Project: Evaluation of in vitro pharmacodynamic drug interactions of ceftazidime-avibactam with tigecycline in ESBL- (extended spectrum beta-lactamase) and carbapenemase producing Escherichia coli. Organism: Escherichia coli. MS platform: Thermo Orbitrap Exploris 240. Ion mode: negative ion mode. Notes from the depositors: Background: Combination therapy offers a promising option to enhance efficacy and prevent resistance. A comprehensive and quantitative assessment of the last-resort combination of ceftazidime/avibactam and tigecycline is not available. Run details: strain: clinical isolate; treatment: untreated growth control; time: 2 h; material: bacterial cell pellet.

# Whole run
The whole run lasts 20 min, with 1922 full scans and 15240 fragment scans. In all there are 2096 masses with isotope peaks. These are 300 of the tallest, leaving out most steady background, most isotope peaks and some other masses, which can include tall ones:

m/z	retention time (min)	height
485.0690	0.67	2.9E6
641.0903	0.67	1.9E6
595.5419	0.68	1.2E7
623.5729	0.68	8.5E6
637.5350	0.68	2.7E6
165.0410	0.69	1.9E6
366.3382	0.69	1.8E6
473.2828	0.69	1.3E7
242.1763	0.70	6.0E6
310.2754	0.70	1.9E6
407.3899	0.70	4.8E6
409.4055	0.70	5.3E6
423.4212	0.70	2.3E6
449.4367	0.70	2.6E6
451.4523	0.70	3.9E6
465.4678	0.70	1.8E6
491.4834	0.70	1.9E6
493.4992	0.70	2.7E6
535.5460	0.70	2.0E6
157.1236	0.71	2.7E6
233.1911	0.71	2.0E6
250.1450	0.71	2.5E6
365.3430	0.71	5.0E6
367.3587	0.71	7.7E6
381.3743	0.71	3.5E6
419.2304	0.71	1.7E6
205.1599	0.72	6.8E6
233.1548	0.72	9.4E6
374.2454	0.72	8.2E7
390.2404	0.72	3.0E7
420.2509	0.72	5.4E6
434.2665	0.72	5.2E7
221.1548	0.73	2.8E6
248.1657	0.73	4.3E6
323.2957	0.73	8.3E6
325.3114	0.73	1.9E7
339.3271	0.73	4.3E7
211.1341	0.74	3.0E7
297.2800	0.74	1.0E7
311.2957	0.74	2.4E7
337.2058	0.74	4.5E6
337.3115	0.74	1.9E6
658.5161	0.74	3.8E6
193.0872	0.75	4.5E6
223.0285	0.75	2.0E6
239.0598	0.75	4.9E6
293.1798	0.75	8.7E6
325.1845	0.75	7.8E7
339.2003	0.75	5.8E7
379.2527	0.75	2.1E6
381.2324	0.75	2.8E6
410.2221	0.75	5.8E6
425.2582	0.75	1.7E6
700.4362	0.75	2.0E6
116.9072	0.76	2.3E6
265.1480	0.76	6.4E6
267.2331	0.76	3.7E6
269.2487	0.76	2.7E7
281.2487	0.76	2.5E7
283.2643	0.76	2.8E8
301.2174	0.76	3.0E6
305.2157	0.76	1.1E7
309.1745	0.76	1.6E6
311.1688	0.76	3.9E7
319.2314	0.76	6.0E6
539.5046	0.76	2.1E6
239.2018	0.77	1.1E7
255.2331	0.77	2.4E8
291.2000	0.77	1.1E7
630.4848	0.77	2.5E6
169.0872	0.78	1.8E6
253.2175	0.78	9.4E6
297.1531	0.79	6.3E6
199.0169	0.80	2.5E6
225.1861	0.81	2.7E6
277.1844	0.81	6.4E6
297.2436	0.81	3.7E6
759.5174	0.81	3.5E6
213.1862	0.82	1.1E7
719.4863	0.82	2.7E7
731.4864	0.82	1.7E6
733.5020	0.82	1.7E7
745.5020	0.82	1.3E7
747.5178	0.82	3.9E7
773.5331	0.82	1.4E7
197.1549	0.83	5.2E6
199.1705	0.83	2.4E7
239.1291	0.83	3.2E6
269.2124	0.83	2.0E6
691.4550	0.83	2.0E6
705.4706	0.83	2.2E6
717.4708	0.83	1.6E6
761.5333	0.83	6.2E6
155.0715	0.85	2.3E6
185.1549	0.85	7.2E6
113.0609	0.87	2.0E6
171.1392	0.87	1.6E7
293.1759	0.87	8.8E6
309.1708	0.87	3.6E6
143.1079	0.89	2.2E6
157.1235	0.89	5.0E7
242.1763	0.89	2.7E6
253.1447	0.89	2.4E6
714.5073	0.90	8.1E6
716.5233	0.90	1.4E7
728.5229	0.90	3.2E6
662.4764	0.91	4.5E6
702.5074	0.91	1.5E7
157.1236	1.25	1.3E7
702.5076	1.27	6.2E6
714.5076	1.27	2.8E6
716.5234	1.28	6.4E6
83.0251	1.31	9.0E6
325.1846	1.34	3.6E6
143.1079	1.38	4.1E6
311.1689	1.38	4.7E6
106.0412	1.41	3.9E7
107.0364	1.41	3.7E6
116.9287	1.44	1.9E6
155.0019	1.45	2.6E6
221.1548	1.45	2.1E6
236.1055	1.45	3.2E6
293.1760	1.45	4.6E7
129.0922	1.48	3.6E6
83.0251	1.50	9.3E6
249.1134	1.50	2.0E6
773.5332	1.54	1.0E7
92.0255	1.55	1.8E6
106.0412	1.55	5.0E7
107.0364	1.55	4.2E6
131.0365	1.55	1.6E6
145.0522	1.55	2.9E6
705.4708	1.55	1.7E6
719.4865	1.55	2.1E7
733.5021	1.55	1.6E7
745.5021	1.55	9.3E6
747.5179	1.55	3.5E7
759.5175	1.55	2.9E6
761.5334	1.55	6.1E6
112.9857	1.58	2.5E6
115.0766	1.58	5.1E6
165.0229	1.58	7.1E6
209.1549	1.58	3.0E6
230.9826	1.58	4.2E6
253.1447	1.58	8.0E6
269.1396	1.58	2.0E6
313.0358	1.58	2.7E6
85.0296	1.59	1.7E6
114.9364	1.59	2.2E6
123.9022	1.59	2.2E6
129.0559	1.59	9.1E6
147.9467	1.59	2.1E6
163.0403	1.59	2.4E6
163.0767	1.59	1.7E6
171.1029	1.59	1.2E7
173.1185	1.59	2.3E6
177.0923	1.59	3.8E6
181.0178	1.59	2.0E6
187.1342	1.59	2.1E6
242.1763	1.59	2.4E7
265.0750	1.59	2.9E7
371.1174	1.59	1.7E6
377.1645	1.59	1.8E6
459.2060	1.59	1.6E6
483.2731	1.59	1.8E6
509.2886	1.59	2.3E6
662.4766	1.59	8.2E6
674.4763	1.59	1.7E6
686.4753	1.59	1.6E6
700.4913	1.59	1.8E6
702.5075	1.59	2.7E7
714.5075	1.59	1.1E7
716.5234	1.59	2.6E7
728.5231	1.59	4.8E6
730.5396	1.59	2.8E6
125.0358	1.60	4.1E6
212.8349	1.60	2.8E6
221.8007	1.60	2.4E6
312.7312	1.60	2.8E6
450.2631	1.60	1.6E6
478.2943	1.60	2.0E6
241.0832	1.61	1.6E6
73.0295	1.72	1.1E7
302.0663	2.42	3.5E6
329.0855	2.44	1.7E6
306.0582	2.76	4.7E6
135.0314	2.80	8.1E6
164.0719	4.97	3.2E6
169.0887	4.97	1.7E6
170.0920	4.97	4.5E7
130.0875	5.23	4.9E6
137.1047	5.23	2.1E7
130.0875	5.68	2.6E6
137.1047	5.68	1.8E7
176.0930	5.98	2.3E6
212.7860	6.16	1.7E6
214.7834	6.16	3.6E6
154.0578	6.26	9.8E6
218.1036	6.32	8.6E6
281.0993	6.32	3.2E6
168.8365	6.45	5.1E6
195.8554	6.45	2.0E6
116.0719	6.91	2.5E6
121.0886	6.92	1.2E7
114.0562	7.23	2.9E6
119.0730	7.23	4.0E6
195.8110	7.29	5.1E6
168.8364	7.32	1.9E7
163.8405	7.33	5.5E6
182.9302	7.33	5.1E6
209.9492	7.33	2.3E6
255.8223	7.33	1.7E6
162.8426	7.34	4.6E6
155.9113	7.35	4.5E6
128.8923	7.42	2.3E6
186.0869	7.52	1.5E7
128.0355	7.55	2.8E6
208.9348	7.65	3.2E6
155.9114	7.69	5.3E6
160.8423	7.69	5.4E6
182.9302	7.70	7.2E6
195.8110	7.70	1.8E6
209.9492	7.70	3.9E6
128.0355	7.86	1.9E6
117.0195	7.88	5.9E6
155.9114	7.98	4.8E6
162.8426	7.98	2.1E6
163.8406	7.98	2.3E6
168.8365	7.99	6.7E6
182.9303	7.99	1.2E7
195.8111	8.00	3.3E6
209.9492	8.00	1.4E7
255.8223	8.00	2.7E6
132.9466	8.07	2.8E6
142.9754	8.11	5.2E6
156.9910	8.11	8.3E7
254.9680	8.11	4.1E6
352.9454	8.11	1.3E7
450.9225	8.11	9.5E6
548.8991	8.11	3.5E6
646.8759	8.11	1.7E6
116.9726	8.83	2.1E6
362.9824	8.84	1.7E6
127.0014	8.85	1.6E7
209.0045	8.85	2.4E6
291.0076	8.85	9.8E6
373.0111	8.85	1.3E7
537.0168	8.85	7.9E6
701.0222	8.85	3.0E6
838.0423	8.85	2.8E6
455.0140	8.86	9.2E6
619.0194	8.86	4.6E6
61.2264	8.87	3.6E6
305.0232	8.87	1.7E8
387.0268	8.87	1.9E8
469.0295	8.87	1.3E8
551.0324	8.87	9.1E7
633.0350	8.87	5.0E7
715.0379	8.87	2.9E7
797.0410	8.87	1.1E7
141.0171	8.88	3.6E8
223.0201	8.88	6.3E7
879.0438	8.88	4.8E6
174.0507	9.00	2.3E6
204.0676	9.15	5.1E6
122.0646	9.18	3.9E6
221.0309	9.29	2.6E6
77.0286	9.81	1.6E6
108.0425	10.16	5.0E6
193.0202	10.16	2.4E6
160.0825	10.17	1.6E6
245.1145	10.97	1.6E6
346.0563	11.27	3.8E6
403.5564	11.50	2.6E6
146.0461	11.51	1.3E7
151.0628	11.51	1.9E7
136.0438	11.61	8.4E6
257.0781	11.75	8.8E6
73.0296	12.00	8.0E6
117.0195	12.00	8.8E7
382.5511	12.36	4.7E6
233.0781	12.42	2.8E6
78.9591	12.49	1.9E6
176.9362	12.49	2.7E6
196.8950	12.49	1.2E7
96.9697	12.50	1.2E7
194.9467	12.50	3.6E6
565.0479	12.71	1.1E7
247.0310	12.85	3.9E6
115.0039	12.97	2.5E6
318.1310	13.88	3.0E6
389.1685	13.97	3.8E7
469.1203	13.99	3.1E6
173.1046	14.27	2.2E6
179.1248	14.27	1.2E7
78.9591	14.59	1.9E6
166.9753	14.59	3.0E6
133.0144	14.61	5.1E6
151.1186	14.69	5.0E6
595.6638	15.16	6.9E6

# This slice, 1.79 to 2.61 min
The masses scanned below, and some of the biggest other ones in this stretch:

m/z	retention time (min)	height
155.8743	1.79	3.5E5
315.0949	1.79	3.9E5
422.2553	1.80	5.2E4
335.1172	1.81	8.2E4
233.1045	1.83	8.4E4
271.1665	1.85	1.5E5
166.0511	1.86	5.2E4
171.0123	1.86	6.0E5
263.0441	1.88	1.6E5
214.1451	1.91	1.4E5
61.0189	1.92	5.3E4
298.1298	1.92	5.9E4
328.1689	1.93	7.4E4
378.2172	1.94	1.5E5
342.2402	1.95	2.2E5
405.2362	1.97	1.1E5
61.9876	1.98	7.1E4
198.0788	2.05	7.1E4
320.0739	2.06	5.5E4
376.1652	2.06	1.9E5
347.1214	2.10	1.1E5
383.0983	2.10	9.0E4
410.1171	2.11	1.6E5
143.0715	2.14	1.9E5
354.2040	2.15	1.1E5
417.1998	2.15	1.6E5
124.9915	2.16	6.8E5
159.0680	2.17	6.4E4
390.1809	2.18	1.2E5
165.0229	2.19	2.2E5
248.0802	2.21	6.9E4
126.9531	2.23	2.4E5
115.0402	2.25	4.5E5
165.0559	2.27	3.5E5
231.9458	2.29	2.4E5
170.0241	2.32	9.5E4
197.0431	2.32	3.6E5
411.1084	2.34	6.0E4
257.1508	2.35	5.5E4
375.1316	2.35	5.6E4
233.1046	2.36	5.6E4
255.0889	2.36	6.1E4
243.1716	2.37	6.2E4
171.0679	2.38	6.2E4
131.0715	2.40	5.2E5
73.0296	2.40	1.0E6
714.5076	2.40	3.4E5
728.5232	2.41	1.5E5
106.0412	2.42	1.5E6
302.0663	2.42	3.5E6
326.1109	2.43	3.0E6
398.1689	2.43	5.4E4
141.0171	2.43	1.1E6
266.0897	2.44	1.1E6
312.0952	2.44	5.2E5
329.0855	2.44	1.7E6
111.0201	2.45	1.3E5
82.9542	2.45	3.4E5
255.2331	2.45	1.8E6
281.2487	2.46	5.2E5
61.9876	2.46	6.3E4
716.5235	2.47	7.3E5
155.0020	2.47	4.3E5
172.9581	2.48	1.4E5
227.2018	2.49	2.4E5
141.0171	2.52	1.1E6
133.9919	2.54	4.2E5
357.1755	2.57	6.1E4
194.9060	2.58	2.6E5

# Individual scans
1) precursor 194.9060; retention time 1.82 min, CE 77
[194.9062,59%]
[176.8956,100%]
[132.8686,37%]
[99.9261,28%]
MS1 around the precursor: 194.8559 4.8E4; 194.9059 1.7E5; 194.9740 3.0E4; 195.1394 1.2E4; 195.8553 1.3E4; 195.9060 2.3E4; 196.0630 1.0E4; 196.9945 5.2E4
Likely inorganic or metal-containing ion. This scan alone may not settle the call.

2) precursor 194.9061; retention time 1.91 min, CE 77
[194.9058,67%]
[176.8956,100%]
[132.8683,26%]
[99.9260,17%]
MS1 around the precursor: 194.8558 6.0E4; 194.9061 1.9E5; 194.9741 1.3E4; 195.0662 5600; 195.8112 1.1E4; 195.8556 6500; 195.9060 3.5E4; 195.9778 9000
Likely inorganic or metal-containing ion. This scan alone may not settle the call.

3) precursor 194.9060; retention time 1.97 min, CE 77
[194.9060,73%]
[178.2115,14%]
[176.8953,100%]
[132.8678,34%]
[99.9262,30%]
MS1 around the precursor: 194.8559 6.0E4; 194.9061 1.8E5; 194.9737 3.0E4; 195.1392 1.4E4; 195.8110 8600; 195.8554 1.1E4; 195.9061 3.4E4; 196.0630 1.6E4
Likely inorganic or metal-containing ion. This scan alone may not settle the call.

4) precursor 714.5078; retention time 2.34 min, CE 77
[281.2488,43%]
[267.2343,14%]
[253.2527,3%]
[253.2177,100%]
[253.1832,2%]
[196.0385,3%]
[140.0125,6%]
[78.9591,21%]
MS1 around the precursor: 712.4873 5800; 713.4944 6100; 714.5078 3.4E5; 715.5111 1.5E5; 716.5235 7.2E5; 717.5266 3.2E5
Level 3: PE 16:1_18:1 | C39H74NO8P | [M-H]-. Double-bond positions are not determined.
Annotated peaks: 78.9591 = O3P- | 140.0125 = C2H7NO4P- | 253.2177 = C16H29O2- | 267.2343 = C17H31O2- | 281.2488 = C18H33O2-

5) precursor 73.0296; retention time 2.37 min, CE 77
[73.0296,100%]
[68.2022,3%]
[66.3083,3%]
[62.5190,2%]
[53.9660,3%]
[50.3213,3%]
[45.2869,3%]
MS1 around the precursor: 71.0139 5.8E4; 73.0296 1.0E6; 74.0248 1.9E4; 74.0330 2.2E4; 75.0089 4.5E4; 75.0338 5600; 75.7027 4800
Ion formula C3H5O2-; adduct and structure open. This scan alone may not settle the call.

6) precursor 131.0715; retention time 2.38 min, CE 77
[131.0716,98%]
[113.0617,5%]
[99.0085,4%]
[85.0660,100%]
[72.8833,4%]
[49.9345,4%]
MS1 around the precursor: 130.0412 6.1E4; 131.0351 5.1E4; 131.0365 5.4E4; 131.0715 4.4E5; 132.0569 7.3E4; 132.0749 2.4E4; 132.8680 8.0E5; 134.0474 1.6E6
Ion formula C6H11O3-; adduct and structure open.
Annotated peaks: 85.0660 = C5H9O- (loss of CH2O2) | 113.0617 = C6H9O2- (loss of H2O) | 131.0716 = C6H11O3- precursor

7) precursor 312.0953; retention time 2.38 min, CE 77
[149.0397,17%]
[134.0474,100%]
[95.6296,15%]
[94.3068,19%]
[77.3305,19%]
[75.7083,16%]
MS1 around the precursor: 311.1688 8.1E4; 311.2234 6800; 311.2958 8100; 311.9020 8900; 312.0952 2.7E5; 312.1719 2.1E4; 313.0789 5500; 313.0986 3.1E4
Ion formula C11H14N5O6-; adduct and structure open. This scan alone may not settle the call.
Annotated peaks: 134.0474 = C5H4N5- (loss of C6H10O6)

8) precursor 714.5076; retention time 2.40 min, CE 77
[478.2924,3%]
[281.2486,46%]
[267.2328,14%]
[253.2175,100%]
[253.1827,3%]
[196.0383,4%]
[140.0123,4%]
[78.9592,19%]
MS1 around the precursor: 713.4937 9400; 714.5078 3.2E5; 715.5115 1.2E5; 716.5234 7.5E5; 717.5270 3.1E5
Lipid: PE 16:1_18:1 (C39H74NO8P, [M-H]-). Chain lengths come from the fragments; sn-positions and double-bond positions are open.
Annotated peaks: 78.9592 = O3P- | 140.0123 = C2H7NO4P- | 253.2175 = C16H29O2- | 267.2328 = C17H31O2- | 281.2486 = C18H33O2-

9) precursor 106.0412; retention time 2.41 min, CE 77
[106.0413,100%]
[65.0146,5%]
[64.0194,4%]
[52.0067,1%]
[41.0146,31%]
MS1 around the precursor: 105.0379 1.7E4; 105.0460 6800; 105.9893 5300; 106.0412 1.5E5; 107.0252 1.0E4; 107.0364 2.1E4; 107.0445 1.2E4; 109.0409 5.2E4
Ion formula C5H4N3-; adduct and structure open. May be an in-source fragment.
Annotated peaks: 64.0194 = C4H2N- (loss of CH2N2) | 65.0146 = C3HN2- (loss of C2H3N) | 106.0413 = C5H4N3- precursor

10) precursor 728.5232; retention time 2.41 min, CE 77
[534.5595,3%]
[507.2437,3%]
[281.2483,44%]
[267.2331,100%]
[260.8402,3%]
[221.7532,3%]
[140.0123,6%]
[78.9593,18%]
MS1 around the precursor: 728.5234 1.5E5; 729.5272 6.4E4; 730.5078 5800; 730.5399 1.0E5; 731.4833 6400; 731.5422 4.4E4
phosphatidylethanolamine; PE 17:1_18:1; C40H76NO8P; [M-H]-. Double-bond positions are not determined.
Annotated peaks: 78.9593 = O3P- | 140.0123 = C2H7NO4P- | 267.2331 = C17H31O2- | 281.2483 = C18H33O2-

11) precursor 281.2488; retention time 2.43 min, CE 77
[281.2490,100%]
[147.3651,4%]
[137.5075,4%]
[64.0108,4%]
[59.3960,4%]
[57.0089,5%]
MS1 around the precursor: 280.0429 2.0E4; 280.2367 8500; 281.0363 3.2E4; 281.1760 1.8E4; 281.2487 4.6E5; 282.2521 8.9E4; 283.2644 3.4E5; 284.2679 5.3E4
Ion formula C18H33O2-; adduct and structure open. This scan alone may not settle the call.

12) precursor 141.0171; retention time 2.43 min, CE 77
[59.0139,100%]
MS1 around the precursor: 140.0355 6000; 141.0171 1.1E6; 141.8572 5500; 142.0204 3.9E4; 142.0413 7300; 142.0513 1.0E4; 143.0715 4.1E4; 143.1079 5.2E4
Tentative composition C4H6NaO4-. Another ion of the same compound would help confirm this.
Annotated peaks: 59.0139 = C2H3O2- (loss of C2H3NaO2)

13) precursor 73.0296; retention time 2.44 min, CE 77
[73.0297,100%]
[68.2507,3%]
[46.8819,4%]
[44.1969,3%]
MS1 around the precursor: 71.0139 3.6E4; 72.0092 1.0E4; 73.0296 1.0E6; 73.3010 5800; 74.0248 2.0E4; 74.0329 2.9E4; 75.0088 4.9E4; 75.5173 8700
Tentative composition C3H5O2-. This scan alone may not settle the call.

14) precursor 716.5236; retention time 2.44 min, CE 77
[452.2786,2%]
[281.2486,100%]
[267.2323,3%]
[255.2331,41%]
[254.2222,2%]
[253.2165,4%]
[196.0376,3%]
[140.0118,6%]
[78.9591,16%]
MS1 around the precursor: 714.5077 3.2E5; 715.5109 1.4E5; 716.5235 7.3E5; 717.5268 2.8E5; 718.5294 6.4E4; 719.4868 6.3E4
phosphatidylethanolamine; PE 16:0_18:1; C39H76NO8P; [M-H]-. Chain lengths come from the fragments; sn-positions and double-bond positions are open.
Annotated peaks: 78.9591 = O3P- | 140.0118 = C2H7NO4P- | 253.2165 = C16H29O2- | 255.2331 = C16H31O2- | 281.2486 = C18H33O2-

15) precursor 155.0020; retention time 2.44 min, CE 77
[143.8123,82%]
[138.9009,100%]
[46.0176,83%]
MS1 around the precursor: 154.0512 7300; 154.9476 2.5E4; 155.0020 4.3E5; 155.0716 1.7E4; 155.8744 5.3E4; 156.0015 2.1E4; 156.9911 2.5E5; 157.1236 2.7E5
Tentative composition C3H7O5S-. This scan alone may not settle the call. Much of the strong signal is not assigned to this ion.

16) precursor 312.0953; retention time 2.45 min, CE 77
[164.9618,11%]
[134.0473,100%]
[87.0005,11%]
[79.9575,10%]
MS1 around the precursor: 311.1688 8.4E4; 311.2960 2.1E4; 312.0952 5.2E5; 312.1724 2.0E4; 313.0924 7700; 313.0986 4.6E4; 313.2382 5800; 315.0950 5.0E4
Ion formula C11H14N5O6-; adduct and structure open.
Annotated peaks: 134.0473 = C5H4N5- (loss of C6H10O6)

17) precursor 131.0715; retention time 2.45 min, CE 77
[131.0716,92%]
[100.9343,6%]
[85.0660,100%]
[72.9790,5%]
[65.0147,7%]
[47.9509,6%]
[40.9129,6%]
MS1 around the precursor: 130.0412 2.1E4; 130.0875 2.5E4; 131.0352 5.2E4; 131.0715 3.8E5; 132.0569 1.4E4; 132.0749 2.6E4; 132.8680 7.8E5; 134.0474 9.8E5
Ion formula C6H11O3-; adduct and structure open.
Annotated peaks: 85.0660 = C5H9O- (loss of CH2O2) | 131.0716 = C6H11O3- precursor

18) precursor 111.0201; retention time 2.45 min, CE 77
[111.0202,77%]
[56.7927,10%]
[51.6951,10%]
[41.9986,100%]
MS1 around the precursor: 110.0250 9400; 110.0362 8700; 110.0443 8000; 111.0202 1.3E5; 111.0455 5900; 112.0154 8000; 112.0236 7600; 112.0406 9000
Ion formula C4H3N2O2-; adduct and structure open. This scan alone may not settle the call.
Annotated peaks: 41.9986 = CNO- (loss of C3H3NO) | 111.0202 = C4H3N2O2- precursor

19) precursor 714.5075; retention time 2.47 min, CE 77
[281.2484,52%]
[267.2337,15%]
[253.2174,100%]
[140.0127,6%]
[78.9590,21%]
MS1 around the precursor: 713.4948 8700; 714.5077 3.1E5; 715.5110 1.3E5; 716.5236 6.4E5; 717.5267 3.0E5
Fragments are those of a phosphatidylethanolamine. Mass fits PE 16:1_18:1, C39H74NO8P, as [M-H]-.
Annotated peaks: 78.9590 = O3P- | 140.0127 = C2H7NO4P- | 253.2174 = C16H29O2- | 267.2337 = C17H31O2- | 281.2484 = C18H33O2-

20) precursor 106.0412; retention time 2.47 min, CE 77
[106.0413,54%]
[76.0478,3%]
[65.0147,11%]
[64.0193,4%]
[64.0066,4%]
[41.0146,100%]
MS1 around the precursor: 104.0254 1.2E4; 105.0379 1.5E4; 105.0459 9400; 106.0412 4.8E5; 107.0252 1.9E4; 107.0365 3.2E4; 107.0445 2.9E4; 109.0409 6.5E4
Ion formula C5H4N3-; adduct and structure open.
Annotated peaks: 64.0193 = C4H2N- (loss of CH2N2) | 65.0147 = C3HN2- (loss of C2H3N) | 106.0413 = C5H4N3- precursor

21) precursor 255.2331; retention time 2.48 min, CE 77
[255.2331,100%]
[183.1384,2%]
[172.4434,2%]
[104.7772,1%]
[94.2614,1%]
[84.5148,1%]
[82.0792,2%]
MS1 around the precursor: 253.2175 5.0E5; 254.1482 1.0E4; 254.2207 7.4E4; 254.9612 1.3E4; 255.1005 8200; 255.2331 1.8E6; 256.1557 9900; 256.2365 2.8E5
Ion formula C16H31O2-; adduct and structure open. This scan alone may not settle the call.

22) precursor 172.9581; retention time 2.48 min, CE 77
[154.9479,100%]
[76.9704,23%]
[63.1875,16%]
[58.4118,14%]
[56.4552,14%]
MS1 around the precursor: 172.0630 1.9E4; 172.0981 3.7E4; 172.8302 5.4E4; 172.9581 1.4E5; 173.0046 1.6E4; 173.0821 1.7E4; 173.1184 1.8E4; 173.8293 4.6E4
Tentative composition C2H5O5S2-. This scan alone may not settle the call.
Annotated peaks: 76.9704 = CHO2S- (loss of CH4O3S) | 154.9479 = C2H3O4S2- (loss of H2O)

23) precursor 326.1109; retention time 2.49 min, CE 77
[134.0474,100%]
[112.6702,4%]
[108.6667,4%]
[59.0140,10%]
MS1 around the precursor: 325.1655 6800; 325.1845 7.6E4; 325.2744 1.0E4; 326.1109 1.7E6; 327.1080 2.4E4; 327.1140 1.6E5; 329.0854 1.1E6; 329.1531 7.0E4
Appears at about the same time as scan 7, and the two masses fit one molecule, C10H13N5O4, as [M+HCOO]- there and [M+CH3COO]- here. Likely Adenosine, Nc1ncnc2c1ncn2C1OC(CO)C(O)C1O (C10H13N5O4, [M+CH3COO]-). Class: Purine nucleosides.
Annotated peaks: 59.0140 = C2H3O2- | 134.0474 = C5H4N5- deprotonated adenine
Candidates for C10H13N5O4 [M+CH3COO]-, with the chance of each: Adenosine, Nc1ncnc2c1ncn2C1OC(CO)C(O)C1O: 0.72 | something else: 0.28

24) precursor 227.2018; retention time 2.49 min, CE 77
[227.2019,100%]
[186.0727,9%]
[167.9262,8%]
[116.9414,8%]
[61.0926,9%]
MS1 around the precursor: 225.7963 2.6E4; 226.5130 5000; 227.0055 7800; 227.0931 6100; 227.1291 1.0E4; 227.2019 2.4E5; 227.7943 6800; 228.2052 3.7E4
Ion formula C14H27O2-; adduct and structure open. May be an in-source fragment.

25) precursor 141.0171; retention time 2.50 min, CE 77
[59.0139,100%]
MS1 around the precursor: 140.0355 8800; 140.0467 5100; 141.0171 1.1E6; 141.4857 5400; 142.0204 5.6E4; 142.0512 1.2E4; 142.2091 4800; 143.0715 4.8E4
Tentative composition C4H6NaO4-. Another ion of the same compound would help confirm this.
Annotated peaks: 59.0139 = C2H3O2- (loss of C2H3NaO2)

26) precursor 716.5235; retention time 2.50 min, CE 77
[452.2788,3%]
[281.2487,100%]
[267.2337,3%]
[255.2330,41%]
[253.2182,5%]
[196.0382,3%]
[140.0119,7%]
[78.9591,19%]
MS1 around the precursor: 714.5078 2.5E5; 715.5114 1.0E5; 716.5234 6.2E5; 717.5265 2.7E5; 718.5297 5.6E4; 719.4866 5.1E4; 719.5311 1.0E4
phosphatidylethanolamine; PE 16:0_18:1; C39H76NO8P; [M-H]-. Double-bond positions are not determined.
Annotated peaks: 78.9591 = O3P- | 140.0119 = C2H7NO4P- | 253.2182 = C16H29O2- | 255.2330 = C16H31O2- | 281.2487 = C18H33O2-

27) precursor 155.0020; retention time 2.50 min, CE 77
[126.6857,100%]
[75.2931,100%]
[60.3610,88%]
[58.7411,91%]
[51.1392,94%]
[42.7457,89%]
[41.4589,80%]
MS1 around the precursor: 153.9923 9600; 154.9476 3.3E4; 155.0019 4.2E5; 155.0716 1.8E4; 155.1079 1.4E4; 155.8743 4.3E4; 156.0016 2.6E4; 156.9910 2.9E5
Tentative composition C3H7O5S-. This scan alone may not settle the call. Much of the strong signal is not assigned to this ion.

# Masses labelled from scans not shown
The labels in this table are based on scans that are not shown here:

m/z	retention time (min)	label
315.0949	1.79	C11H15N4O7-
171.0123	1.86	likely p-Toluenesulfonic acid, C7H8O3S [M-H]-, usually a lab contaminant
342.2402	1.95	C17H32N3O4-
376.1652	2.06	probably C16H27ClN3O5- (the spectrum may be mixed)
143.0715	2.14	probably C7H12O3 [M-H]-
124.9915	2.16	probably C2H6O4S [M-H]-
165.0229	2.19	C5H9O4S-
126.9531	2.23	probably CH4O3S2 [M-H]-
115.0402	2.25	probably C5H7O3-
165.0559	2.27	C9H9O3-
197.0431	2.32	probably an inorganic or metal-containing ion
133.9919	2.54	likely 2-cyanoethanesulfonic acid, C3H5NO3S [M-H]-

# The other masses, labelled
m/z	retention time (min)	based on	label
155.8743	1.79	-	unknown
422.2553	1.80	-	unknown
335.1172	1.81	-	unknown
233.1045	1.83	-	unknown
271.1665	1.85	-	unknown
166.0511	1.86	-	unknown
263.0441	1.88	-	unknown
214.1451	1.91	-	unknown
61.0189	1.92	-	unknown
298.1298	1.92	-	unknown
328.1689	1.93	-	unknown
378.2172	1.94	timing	probably [M+Cl]- of the molecule that gives 342.2402 (C17H33N3O4)
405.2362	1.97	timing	probably [M+NO3]- of the molecule that gives 342.2402 (C17H33N3O4)
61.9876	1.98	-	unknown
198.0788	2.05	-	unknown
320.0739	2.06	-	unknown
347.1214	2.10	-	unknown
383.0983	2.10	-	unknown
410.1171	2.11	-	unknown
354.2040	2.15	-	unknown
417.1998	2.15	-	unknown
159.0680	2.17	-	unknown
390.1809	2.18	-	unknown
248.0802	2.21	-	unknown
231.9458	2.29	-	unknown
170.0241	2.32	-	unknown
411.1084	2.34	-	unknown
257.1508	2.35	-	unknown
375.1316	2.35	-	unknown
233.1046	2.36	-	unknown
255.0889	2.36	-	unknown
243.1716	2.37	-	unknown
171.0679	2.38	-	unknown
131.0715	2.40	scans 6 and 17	C6H11O3-
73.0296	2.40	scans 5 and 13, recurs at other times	probably C3H5O2- (perhaps background, or a peak's tail)
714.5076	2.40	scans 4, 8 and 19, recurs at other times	PE 16:1_18:1, C39H74NO8P [M-H]- (perhaps background, or a peak's tail)
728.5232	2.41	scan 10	PE 17:1_18:1, C40H76NO8P [M-H]-
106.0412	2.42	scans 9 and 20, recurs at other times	C5H4N3- (perhaps background, or a peak's tail)
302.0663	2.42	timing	probably [M+Cl]- of the molecule that gives 326.1109 (likely Adenosine)
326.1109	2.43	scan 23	likely Adenosine, C10H13N5O4 [M+CH3COO]-
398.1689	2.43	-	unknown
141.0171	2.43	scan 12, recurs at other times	tentatively C4H6NaO4- (perhaps background, or a peak's tail)
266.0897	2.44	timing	probably [M-H]- of the molecule that gives 326.1109 (likely Adenosine)
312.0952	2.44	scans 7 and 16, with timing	probably [M+HCOO]- of the molecule that gives 326.1109 (likely Adenosine)
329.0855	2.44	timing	probably [M+NO3]- of the molecule that gives 326.1109 (likely Adenosine)
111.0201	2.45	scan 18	probably C4H3N2O2-
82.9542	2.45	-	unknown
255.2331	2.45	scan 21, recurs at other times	probably C16H31O2- (perhaps background, or a peak's tail)
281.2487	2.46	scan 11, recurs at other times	probably C18H33O2- (perhaps background, or a peak's tail)
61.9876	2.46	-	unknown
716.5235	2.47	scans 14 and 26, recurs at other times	PE 16:0_18:1, C39H76NO8P [M-H]- (perhaps background, or a peak's tail)
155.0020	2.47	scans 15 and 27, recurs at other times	tentatively C3H7O5S- (the spectrum may be mixed) (perhaps background, or a peak's tail)
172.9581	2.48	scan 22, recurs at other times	tentatively C2H5O5S2- (perhaps background, or a peak's tail)
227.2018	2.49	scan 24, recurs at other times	probably C14H27O2- (perhaps background, or a peak's tail)
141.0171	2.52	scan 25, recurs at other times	tentatively C4H6NaO4- (perhaps background, or a peak's tail)
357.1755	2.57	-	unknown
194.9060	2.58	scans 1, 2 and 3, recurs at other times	probably an inorganic or metal-containing ion (perhaps background, or a peak's tail)

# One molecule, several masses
- At 1.95 min, 3 masses probably come from one molecule, C17H33N3O4: 342.2402 [M-H]-, 378.2172 [M+Cl]- and 405.2362 [M+NO3]-.
- At 2.43 min, 5 masses probably come from one molecule, likely Adenosine (C10H13N5O4): 326.1109 [M+CH3COO]-, 266.0897 [M-H]-, 312.0952 [M+HCOO]-, 302.0663 [M+Cl]- and 329.0855 [M+NO3]-.